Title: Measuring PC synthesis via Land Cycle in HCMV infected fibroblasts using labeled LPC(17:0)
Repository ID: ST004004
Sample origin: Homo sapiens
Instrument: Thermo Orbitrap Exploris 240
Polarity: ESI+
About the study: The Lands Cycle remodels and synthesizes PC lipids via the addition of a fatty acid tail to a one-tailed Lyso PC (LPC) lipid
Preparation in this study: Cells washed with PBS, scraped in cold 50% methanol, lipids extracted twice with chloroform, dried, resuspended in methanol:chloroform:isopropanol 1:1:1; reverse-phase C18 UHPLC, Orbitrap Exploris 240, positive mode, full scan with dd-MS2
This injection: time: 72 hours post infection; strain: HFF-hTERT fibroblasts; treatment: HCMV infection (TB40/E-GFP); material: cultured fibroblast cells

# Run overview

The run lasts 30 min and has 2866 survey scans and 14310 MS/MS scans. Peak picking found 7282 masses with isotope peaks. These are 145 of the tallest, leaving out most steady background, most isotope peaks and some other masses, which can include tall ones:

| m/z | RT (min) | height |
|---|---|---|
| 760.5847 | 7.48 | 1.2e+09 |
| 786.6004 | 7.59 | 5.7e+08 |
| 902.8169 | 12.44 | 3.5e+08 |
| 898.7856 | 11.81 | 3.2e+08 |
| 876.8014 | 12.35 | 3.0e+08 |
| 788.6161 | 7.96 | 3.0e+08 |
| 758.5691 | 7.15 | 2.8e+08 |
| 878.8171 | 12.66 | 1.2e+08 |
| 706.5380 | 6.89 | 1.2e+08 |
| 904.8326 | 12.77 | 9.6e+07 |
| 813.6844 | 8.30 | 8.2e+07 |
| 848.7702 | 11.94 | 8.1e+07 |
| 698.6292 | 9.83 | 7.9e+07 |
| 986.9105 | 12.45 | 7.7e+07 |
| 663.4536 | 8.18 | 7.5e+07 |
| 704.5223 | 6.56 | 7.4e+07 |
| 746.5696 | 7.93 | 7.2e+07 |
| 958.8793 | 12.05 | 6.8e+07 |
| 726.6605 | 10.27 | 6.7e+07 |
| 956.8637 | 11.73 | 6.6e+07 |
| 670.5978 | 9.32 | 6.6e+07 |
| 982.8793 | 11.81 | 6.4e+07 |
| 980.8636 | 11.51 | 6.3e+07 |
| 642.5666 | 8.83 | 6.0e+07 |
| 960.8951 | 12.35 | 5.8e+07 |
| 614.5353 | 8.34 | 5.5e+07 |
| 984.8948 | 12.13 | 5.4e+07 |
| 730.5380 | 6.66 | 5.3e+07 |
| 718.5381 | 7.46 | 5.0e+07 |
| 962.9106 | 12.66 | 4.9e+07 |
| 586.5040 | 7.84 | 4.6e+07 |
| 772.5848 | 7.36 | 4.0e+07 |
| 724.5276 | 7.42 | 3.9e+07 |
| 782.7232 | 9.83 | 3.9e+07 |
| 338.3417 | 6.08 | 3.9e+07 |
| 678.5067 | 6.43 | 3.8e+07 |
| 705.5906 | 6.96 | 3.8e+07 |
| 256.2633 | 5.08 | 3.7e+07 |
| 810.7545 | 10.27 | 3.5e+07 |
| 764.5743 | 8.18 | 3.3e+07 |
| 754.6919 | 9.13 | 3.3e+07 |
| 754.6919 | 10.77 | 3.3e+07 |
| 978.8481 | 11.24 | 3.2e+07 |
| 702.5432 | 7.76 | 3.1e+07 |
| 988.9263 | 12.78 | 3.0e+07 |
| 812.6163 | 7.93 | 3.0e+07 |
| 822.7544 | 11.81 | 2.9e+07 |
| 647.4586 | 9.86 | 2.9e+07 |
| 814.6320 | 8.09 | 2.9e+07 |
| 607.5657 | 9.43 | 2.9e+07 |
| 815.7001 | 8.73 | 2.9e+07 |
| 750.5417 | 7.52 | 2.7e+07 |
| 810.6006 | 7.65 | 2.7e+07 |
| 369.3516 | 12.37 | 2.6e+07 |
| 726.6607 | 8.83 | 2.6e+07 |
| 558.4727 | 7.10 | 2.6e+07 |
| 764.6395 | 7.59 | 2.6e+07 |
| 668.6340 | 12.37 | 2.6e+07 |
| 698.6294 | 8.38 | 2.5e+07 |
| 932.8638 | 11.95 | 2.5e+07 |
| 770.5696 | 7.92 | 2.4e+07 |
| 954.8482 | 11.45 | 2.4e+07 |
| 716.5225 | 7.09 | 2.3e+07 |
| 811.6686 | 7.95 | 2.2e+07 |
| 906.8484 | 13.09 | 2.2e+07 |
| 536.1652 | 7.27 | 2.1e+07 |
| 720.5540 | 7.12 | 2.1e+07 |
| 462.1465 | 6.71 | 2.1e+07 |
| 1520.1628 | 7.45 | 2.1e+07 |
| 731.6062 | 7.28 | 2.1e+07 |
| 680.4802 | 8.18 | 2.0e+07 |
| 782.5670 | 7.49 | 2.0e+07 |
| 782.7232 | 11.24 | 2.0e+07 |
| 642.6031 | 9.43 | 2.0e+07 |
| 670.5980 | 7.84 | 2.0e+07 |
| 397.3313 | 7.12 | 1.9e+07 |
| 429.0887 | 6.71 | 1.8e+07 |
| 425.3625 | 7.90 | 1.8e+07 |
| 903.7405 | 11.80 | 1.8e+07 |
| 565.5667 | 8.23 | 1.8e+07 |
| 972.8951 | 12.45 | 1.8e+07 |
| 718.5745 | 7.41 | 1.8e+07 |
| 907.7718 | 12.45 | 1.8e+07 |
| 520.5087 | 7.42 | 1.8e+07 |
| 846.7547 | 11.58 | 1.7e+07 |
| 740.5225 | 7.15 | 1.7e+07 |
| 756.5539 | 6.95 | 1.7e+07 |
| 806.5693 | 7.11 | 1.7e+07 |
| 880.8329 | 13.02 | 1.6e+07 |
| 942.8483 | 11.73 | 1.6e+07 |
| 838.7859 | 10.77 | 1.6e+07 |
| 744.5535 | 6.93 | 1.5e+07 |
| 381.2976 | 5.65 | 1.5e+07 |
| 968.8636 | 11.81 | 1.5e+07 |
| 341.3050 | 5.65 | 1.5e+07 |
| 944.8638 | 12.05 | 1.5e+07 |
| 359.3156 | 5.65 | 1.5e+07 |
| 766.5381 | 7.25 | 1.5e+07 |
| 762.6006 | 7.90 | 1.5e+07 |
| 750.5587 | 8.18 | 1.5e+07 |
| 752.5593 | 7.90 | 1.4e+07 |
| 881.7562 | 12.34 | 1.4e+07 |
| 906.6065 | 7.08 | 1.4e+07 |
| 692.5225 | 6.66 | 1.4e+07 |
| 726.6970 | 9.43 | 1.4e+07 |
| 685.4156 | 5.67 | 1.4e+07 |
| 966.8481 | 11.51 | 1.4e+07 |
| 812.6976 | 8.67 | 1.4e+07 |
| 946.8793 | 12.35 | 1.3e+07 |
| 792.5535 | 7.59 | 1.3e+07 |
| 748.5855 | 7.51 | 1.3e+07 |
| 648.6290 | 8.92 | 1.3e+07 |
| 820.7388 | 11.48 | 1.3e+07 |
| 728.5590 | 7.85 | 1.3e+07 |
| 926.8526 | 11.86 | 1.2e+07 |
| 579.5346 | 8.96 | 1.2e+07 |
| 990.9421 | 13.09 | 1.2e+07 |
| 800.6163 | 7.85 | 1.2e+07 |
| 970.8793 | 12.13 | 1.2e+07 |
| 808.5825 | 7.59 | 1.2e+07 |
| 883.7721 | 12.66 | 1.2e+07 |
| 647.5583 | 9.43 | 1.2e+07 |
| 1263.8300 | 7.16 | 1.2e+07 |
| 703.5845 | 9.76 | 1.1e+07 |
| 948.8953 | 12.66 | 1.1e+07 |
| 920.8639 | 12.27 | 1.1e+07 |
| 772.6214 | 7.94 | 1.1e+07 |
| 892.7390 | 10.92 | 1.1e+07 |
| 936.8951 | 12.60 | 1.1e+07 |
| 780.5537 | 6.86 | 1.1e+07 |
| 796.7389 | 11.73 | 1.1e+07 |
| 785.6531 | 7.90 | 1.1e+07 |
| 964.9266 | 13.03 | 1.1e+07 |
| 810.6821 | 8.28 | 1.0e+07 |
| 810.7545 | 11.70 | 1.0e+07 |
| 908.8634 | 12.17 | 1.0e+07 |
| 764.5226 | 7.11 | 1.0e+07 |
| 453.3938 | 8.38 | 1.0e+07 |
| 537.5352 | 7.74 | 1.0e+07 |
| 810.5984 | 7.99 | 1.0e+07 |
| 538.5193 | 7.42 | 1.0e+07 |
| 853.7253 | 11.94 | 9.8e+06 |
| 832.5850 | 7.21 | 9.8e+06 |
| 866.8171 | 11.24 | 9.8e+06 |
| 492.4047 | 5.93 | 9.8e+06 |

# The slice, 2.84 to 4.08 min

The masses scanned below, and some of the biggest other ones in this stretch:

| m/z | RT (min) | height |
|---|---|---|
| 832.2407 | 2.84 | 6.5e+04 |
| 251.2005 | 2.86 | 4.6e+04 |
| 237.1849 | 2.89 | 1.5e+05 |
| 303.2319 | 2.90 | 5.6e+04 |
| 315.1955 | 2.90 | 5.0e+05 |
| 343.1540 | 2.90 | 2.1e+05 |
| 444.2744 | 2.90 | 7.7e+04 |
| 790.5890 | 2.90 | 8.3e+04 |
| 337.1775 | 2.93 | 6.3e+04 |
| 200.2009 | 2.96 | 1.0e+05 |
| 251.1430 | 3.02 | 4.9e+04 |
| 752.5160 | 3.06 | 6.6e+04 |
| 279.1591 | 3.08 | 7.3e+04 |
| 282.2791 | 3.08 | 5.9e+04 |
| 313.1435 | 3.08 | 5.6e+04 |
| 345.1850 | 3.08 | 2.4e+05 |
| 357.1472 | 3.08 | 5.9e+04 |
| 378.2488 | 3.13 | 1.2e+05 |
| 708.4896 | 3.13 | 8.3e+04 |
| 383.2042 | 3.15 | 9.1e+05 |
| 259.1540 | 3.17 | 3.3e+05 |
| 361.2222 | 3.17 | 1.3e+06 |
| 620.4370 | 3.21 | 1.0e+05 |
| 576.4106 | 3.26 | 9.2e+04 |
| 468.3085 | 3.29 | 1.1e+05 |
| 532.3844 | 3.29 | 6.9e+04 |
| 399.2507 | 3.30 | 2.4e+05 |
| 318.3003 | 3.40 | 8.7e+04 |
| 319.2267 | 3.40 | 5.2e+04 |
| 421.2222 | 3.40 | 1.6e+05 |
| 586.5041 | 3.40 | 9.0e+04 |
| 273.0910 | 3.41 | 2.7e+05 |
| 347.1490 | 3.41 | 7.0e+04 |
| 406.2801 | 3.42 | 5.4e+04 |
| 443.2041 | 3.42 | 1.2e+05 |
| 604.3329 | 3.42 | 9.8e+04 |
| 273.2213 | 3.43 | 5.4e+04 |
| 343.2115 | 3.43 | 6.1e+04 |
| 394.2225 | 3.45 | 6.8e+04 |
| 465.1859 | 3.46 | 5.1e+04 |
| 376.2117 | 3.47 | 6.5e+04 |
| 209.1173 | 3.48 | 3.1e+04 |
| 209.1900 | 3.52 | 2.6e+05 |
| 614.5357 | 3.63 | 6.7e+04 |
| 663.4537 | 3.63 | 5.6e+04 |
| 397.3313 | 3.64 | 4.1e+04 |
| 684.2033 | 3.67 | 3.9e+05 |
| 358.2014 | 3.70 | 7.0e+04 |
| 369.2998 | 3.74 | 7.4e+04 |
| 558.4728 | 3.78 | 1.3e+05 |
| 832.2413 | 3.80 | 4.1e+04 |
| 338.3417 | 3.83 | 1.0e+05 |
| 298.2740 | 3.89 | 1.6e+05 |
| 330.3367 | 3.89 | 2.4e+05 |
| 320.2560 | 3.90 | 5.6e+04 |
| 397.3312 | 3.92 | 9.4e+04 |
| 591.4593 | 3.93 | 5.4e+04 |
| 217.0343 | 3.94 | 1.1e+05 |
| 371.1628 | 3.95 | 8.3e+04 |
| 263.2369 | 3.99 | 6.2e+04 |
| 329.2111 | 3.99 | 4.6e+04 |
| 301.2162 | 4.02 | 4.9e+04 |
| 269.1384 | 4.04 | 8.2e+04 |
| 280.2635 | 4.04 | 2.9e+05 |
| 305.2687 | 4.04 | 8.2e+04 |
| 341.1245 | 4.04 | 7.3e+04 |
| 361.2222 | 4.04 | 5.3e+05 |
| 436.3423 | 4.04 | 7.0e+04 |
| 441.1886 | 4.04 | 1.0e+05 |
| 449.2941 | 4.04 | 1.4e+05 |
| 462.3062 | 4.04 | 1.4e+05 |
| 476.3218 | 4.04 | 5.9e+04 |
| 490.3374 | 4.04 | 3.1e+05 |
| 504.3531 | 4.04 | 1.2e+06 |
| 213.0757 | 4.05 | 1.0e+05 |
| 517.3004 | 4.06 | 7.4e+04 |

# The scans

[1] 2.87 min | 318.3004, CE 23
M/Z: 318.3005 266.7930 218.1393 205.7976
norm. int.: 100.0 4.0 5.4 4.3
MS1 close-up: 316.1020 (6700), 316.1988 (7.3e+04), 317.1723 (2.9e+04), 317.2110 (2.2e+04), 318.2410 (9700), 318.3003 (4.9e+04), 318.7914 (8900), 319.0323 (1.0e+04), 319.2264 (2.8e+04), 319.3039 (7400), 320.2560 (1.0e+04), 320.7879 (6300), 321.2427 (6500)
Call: Best ion formula, uncertain: C18H40NO3+.

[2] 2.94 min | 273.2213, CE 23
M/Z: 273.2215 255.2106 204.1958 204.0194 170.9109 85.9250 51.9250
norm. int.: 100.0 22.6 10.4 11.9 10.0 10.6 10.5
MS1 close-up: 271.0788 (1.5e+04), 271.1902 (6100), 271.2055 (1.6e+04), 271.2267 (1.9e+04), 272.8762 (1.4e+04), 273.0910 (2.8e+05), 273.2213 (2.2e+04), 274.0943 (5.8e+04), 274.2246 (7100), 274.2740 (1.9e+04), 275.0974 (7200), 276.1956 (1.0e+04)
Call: C19H29O+; most likely C19H28O as [M+H]+. No structure assigned. The spectrum may be mixed.

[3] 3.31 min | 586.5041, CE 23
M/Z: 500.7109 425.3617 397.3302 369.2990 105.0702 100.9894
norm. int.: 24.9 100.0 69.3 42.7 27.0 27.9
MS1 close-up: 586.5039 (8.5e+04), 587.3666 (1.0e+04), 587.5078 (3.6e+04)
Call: C34H68NO6+; most likely C34H64O6 as [M+NH4]+. No structure assigned. Likely class: Glycerolipids.
Peaks: 425.3617 C26H49O4+; 397.3302 C24H45O4+; 369.2990 C22H41O4+; 105.0702 C8H9+

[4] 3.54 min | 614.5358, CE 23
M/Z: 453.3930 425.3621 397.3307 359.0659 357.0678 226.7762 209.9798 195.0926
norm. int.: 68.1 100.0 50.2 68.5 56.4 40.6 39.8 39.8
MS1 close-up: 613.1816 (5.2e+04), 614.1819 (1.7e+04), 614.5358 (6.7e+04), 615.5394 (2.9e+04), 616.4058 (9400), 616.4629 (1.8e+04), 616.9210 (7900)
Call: Best ion formula, uncertain: C36H72NO6+. A better scan would help confirm this. Some main peaks are unassigned, so the spectrum may be mixed.

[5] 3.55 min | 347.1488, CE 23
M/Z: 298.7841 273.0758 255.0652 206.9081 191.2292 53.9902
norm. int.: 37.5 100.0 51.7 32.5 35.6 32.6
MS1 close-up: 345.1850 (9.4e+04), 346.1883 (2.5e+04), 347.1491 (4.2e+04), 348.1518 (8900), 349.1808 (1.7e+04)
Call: Best ion formula, uncertain: C19H23O6+. Some main peaks are unassigned, so the spectrum may be mixed.

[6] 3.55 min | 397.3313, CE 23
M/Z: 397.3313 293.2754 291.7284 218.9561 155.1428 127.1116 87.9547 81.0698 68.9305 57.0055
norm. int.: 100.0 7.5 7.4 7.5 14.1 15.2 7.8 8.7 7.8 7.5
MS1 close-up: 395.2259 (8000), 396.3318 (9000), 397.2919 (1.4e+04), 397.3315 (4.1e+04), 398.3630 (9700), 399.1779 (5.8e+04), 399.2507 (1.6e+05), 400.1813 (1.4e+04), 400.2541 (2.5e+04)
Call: Best ion formula, uncertain: C24H45O4+. Possibly formed in the source.

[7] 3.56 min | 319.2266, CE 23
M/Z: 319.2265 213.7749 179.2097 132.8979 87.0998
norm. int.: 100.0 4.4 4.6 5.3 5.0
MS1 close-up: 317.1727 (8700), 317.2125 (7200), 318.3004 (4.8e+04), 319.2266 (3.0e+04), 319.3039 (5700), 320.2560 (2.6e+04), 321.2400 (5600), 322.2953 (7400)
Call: Best ion formula, uncertain: C20H31O3+.

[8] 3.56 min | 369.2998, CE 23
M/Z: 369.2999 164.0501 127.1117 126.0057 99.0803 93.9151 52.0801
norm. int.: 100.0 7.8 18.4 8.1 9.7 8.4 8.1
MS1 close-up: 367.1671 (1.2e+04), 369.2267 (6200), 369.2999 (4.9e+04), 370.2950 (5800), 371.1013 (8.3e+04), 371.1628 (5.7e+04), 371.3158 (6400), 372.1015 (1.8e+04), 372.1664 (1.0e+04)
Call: Best ion formula, uncertain: C22H41O4+. Possibly formed in the source.

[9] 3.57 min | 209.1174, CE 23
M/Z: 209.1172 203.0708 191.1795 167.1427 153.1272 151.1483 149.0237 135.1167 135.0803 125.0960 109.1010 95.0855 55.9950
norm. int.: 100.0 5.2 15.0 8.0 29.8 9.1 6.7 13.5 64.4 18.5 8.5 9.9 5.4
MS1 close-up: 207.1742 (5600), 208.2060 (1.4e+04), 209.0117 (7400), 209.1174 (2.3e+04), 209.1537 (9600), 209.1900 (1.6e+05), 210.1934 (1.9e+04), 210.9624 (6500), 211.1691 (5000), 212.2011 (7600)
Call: Ion formula C12H17O3+; adduct and structure open.
Peaks: 209.1172 C12H17O3+ precursor; 153.1272 C10H17O+ loss of C2O2; 135.1167 C10H15+ loss of C2H2O3; 135.0803 C9H11O+ loss of C3H6O2; 125.0960 C8H13O+ loss of C4H4O2; 109.1010 C8H13+; 95.0855 C7H11+

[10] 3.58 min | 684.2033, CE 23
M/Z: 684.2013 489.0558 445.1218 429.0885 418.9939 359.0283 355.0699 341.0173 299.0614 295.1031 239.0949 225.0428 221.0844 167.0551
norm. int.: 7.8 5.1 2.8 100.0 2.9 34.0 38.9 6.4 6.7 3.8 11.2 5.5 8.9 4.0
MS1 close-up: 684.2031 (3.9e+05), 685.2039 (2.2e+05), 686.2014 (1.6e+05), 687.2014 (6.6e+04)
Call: Likely siloxane background ion.

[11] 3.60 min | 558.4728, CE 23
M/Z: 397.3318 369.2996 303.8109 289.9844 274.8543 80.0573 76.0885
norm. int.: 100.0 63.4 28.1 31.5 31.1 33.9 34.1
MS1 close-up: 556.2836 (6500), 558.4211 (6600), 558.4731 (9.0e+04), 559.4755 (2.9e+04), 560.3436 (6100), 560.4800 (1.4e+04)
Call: Best ion formula, uncertain: C32H64NO6+.
Peaks: 397.3318 C24H45O4+; 369.2996 C22H41O4+

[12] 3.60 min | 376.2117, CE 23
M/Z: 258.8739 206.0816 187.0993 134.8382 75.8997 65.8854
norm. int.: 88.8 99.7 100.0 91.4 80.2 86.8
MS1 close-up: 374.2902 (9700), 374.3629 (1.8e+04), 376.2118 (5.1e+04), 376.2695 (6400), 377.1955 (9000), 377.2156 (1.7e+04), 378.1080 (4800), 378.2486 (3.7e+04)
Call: Best ion formula, uncertain: C21H30NO5+. Another ion of the same compound would help confirm this. Some main peaks are unassigned, so the spectrum may be mixed.

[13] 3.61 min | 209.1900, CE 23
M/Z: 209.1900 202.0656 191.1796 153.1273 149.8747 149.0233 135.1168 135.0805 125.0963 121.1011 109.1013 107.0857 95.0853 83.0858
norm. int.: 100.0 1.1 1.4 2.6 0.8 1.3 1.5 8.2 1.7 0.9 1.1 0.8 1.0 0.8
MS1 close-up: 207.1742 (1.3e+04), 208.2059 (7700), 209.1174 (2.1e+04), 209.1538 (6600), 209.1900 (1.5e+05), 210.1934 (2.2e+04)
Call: Ion formula C14H25O+; adduct and structure open.
Peaks: 209.1900 C14H25O+ precursor; 191.1796 C14H23+ loss of H2O; 153.1273 C10H17O+ loss of C4H8; 135.1168 C10H15+ loss of C4H10O; 125.0963 C8H13O+ loss of C6H12; 121.1011 C9H13+ loss of C5H12O; 109.1013 C8H13+; 107.0857 C8H11+; 95.0853 C7H11+; 83.0858 C6H11+

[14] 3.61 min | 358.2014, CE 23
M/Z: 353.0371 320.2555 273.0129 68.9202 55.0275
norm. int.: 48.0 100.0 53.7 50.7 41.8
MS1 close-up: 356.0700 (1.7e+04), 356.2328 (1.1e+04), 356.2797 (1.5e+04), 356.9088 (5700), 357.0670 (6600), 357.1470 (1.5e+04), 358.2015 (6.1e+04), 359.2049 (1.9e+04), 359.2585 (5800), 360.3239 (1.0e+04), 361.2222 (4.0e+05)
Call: Best ion formula, uncertain: C21H28NO4+.

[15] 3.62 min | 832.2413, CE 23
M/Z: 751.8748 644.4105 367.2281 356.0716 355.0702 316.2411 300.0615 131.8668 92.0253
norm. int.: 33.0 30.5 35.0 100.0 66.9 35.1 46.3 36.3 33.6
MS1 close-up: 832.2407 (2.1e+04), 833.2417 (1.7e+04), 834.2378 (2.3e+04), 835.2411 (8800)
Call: Likely siloxane background ion. A better scan would help confirm this.

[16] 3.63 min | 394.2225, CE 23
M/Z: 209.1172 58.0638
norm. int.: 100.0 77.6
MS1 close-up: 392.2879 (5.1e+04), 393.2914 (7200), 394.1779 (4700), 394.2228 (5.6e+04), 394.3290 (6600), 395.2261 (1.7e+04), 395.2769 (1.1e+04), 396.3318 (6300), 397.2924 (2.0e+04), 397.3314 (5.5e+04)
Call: Best ion formula, uncertain: C21H32NO6+. Another ion of the same compound would help confirm this.
Peaks: 209.1172 C12H17O3+

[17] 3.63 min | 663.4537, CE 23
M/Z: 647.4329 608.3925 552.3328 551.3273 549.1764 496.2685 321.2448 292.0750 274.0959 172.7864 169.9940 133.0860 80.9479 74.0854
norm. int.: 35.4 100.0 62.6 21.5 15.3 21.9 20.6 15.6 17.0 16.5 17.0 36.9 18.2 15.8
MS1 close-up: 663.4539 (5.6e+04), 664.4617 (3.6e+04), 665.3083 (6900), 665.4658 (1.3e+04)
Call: Ion formula C42H64O4P+; adduct and structure open. A better scan would help confirm this. Some main peaks are unassigned, so the spectrum may be mixed.

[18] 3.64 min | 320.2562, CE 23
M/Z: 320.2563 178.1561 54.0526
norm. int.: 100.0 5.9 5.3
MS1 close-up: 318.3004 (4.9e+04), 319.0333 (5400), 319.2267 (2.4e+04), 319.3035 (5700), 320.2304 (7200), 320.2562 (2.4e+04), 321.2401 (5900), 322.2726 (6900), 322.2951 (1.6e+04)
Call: Ion formula C18H35NNaO2+; adduct and structure open. Another ion of the same compound would help confirm this.
Peaks: 320.2563 C18H35NNaO2+ precursor; 178.1561 C10H21NNa+

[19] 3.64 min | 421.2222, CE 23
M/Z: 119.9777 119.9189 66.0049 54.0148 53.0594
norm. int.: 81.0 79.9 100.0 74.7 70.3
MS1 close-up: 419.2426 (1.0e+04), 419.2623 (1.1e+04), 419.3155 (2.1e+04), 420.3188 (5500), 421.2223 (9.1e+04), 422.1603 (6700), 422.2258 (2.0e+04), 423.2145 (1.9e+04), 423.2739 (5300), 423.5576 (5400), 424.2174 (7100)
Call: Best ion formula, uncertain: C23H33O7+. Another ion of the same compound would help confirm this. Some main peaks are unassigned, so the spectrum may be mixed.

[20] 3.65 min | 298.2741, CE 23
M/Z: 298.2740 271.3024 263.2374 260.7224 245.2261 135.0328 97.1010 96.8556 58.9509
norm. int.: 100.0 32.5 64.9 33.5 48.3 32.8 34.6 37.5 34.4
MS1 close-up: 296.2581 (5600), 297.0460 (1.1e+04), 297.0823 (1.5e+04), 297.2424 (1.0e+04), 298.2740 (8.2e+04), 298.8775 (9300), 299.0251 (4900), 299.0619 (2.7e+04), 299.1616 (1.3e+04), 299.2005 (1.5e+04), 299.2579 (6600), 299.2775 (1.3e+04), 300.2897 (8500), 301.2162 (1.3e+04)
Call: Ion formula C18H36NO2+; adduct and structure open.

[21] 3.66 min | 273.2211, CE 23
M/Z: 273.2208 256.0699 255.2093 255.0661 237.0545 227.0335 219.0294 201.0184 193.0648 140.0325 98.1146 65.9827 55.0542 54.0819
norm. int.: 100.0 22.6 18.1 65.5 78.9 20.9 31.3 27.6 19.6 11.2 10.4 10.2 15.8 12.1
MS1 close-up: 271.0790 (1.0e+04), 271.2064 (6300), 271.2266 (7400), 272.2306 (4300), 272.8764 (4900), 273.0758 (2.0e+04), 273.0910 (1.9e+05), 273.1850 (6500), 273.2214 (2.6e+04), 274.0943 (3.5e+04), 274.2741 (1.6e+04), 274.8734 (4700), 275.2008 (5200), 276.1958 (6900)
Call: Ion formula C19H29O+; adduct and structure open. A better scan would help confirm this. The spectrum may be mixed.

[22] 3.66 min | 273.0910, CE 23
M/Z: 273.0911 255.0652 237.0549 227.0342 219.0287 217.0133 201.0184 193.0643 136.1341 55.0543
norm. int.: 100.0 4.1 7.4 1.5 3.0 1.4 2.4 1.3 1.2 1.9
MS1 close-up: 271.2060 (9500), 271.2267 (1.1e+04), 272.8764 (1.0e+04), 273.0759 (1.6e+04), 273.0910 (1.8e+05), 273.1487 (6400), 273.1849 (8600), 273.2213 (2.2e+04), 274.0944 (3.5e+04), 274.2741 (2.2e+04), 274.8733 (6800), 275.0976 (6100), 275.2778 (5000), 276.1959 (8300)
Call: Best ion formula, uncertain: C19H13O2+. A better scan would help confirm this.

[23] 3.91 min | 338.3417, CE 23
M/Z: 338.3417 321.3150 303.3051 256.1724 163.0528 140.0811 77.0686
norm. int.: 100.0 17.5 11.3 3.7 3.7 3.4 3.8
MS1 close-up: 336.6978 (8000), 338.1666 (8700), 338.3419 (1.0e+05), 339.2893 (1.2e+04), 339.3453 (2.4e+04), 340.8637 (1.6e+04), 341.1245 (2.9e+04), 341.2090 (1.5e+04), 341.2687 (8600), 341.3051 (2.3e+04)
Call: Ion formula C22H44NO+; adduct and structure open.
Peaks: 338.3417 C22H44NO+ precursor; 321.3150 C22H41O+ loss of NH3; 303.3051 C22H39+ loss of H2O + NH3

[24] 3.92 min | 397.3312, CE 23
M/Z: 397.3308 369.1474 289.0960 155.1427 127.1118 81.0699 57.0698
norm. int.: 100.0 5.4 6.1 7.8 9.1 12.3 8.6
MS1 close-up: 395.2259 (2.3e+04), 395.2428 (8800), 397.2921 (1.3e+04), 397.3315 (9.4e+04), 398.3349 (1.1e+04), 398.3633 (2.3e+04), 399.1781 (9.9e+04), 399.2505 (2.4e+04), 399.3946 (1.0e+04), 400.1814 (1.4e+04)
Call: Ion formula C24H45O4+; adduct and structure open. Possibly formed in the source.
Peaks: 397.3308 C24H45O4+ precursor; 155.1427 C10H19O+; 127.1118 C8H15O+; 81.0699 C6H9+; 57.0698 C4H9+

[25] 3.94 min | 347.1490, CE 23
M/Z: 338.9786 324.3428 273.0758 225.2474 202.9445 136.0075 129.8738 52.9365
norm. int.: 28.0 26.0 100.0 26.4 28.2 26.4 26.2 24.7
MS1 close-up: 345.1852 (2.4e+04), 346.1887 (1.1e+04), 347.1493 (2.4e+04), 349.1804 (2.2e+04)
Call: Best ion formula, uncertain: C19H23O6+. Some main peaks are unassigned, so the spectrum may be mixed.

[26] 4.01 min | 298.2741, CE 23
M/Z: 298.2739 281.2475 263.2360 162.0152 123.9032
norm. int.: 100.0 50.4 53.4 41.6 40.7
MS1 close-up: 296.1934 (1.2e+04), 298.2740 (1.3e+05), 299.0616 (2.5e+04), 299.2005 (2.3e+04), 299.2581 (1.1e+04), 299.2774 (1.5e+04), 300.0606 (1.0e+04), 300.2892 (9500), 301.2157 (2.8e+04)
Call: Ion formula C18H36NO2+; adduct and structure open.
Peaks: 298.2739 C18H36NO2+ precursor; 281.2475 C18H33O2+ loss of NH3; 263.2360 C18H31O+ loss of H2O + NH3

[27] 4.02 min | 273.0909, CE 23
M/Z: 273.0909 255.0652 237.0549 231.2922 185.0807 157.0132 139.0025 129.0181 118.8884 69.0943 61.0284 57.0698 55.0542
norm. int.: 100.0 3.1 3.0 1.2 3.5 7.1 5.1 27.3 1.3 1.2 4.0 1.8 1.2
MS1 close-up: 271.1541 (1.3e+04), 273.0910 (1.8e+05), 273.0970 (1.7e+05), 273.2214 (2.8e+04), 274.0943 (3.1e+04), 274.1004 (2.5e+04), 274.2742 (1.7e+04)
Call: Best ion formula, uncertain: C19H13O2+. A better scan would help confirm this. The spectrum may be mixed.

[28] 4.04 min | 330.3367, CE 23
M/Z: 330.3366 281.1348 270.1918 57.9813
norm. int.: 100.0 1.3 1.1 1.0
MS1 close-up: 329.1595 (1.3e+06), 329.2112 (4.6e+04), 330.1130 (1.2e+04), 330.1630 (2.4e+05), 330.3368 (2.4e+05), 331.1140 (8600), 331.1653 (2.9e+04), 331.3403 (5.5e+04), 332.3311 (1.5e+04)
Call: Best ion formula, uncertain: C20H44NO2+. The spectrum may be mixed.

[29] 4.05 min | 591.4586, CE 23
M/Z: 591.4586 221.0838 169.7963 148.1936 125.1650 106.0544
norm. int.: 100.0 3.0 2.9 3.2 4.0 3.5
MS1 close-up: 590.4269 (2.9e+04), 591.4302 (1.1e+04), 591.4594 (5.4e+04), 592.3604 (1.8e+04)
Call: Ion formula C34H64NaO6+; adduct and structure open. Another ion of the same compound would help confirm this.

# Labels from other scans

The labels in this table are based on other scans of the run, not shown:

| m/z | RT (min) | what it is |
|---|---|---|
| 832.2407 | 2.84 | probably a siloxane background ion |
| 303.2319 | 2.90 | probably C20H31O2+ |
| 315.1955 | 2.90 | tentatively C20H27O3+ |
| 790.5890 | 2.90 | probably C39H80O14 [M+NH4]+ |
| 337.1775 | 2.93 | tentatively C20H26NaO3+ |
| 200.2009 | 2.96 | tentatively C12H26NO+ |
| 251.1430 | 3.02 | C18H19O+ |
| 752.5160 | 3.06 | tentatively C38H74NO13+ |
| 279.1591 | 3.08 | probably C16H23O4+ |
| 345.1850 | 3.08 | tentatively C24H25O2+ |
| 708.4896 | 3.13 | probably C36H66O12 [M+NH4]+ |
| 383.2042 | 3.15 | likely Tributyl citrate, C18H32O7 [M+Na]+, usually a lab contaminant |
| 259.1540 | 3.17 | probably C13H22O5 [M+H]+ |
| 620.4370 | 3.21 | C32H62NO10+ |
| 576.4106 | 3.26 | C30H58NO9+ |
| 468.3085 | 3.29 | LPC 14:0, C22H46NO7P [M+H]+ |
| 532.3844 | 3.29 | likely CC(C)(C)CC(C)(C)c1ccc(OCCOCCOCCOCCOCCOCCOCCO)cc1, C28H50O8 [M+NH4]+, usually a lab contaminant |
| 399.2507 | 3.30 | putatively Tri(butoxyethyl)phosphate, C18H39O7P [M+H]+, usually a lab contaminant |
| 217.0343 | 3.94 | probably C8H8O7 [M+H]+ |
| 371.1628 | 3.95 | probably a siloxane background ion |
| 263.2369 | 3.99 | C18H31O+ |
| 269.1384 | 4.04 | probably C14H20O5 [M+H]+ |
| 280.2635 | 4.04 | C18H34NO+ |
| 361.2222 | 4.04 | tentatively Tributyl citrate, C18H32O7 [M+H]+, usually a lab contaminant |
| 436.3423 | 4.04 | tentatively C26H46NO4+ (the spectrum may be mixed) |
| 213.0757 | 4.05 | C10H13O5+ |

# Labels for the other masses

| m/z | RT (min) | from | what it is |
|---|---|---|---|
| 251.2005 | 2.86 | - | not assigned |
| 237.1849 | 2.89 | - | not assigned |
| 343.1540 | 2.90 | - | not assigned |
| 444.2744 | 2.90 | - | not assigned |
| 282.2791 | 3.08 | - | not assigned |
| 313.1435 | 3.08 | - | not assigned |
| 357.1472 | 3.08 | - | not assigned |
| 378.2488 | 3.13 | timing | probably [M+NH4]+ of the molecule that gives 383.2042 (likely Tributyl citrate), usually a lab contaminant |
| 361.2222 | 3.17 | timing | probably [M+H]+ of the molecule that gives 383.2042 (likely Tributyl citrate), usually a lab contaminant |
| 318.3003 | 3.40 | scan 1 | tentatively C18H40NO3+ |
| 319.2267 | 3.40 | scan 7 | tentatively C20H31O3+ |
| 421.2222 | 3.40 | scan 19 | tentatively C23H33O7+ (the spectrum may be mixed), which with 443.2041 and 465.1859 fits [M+H]+ of C23H32O7 |
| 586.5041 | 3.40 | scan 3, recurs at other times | probably C34H64O6 [M+NH4]+ (perhaps background, or a peak's tail) |
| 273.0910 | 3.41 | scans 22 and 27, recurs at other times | tentatively C19H13O2+ (perhaps background, or a peak's tail) |
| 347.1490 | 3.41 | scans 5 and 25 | tentatively C19H23O6+ (the spectrum may be mixed) |
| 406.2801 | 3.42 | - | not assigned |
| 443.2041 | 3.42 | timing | probably [M+Na]+ of the molecule that gives 421.2222 (tentatively C23H32O7) |
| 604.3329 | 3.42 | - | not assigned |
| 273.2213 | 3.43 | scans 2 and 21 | probably C19H28O [M+H]+ (the spectrum may be mixed) |
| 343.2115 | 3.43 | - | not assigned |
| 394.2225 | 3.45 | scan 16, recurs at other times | tentatively C21H32NO6+ (perhaps background, or a peak's tail) |
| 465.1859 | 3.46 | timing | probably [M+2Na-H]+ of the molecule that gives 421.2222 (tentatively C23H32O7) |
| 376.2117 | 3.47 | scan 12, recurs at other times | tentatively C21H30NO5+ (the spectrum may be mixed) (perhaps background, or a peak's tail) |
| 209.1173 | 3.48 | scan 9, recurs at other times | C12H17O3+ (perhaps background, or a peak's tail) |
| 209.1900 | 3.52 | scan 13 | C14H25O+ |
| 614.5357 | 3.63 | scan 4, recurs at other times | tentatively C36H72NO6+ (the spectrum may be mixed) (perhaps background, or a peak's tail) |
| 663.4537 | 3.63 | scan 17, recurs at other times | probably C42H64O4P+ (the spectrum may be mixed) (perhaps background, or a peak's tail) |
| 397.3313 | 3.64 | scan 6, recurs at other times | tentatively C24H45O4+ (perhaps background, or a peak's tail) |
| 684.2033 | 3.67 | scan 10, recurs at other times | probably a siloxane background ion (perhaps background, or a peak's tail) |
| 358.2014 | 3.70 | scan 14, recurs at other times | tentatively C21H28NO4+ (perhaps background, or a peak's tail) |
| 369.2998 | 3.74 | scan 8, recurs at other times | tentatively C22H41O4+ (perhaps background, or a peak's tail) |
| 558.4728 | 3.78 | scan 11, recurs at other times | tentatively C32H64NO6+ (perhaps background, or a peak's tail) |
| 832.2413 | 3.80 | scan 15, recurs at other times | probably a siloxane background ion (perhaps background, or a peak's tail) |
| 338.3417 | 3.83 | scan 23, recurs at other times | C22H44NO+ (perhaps background, or a peak's tail) |
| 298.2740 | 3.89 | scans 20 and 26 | probably C18H36NO2+ |
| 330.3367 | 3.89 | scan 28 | tentatively C20H44NO2+ (the spectrum may be mixed) |
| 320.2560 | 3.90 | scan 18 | probably C18H35NNaO2+ |
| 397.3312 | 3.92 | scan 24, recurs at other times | C24H45O4+ (perhaps background, or a peak's tail) |
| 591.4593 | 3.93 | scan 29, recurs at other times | probably C34H64NaO6+ (perhaps background, or a peak's tail) |
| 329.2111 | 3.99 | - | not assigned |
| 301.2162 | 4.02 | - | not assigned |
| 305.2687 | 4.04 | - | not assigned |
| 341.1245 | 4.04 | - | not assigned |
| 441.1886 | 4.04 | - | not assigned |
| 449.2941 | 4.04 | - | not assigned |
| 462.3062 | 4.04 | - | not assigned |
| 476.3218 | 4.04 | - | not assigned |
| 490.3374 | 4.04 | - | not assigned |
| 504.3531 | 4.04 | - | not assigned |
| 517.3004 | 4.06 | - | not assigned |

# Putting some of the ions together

- At 3.15 min, 3 masses probably come from one molecule, likely Tributyl citrate (C18H32O7), usually a lab contaminant: 383.2042 [M+Na]+, 361.2222 [M+H]+ and 378.2488 [M+NH4]+.
- At 3.40 min, 3 masses probably come from one molecule, C23H32O7: 421.2222 [M+H]+, 443.2041 [M+Na]+ and 465.1859 [M+2Na-H]+.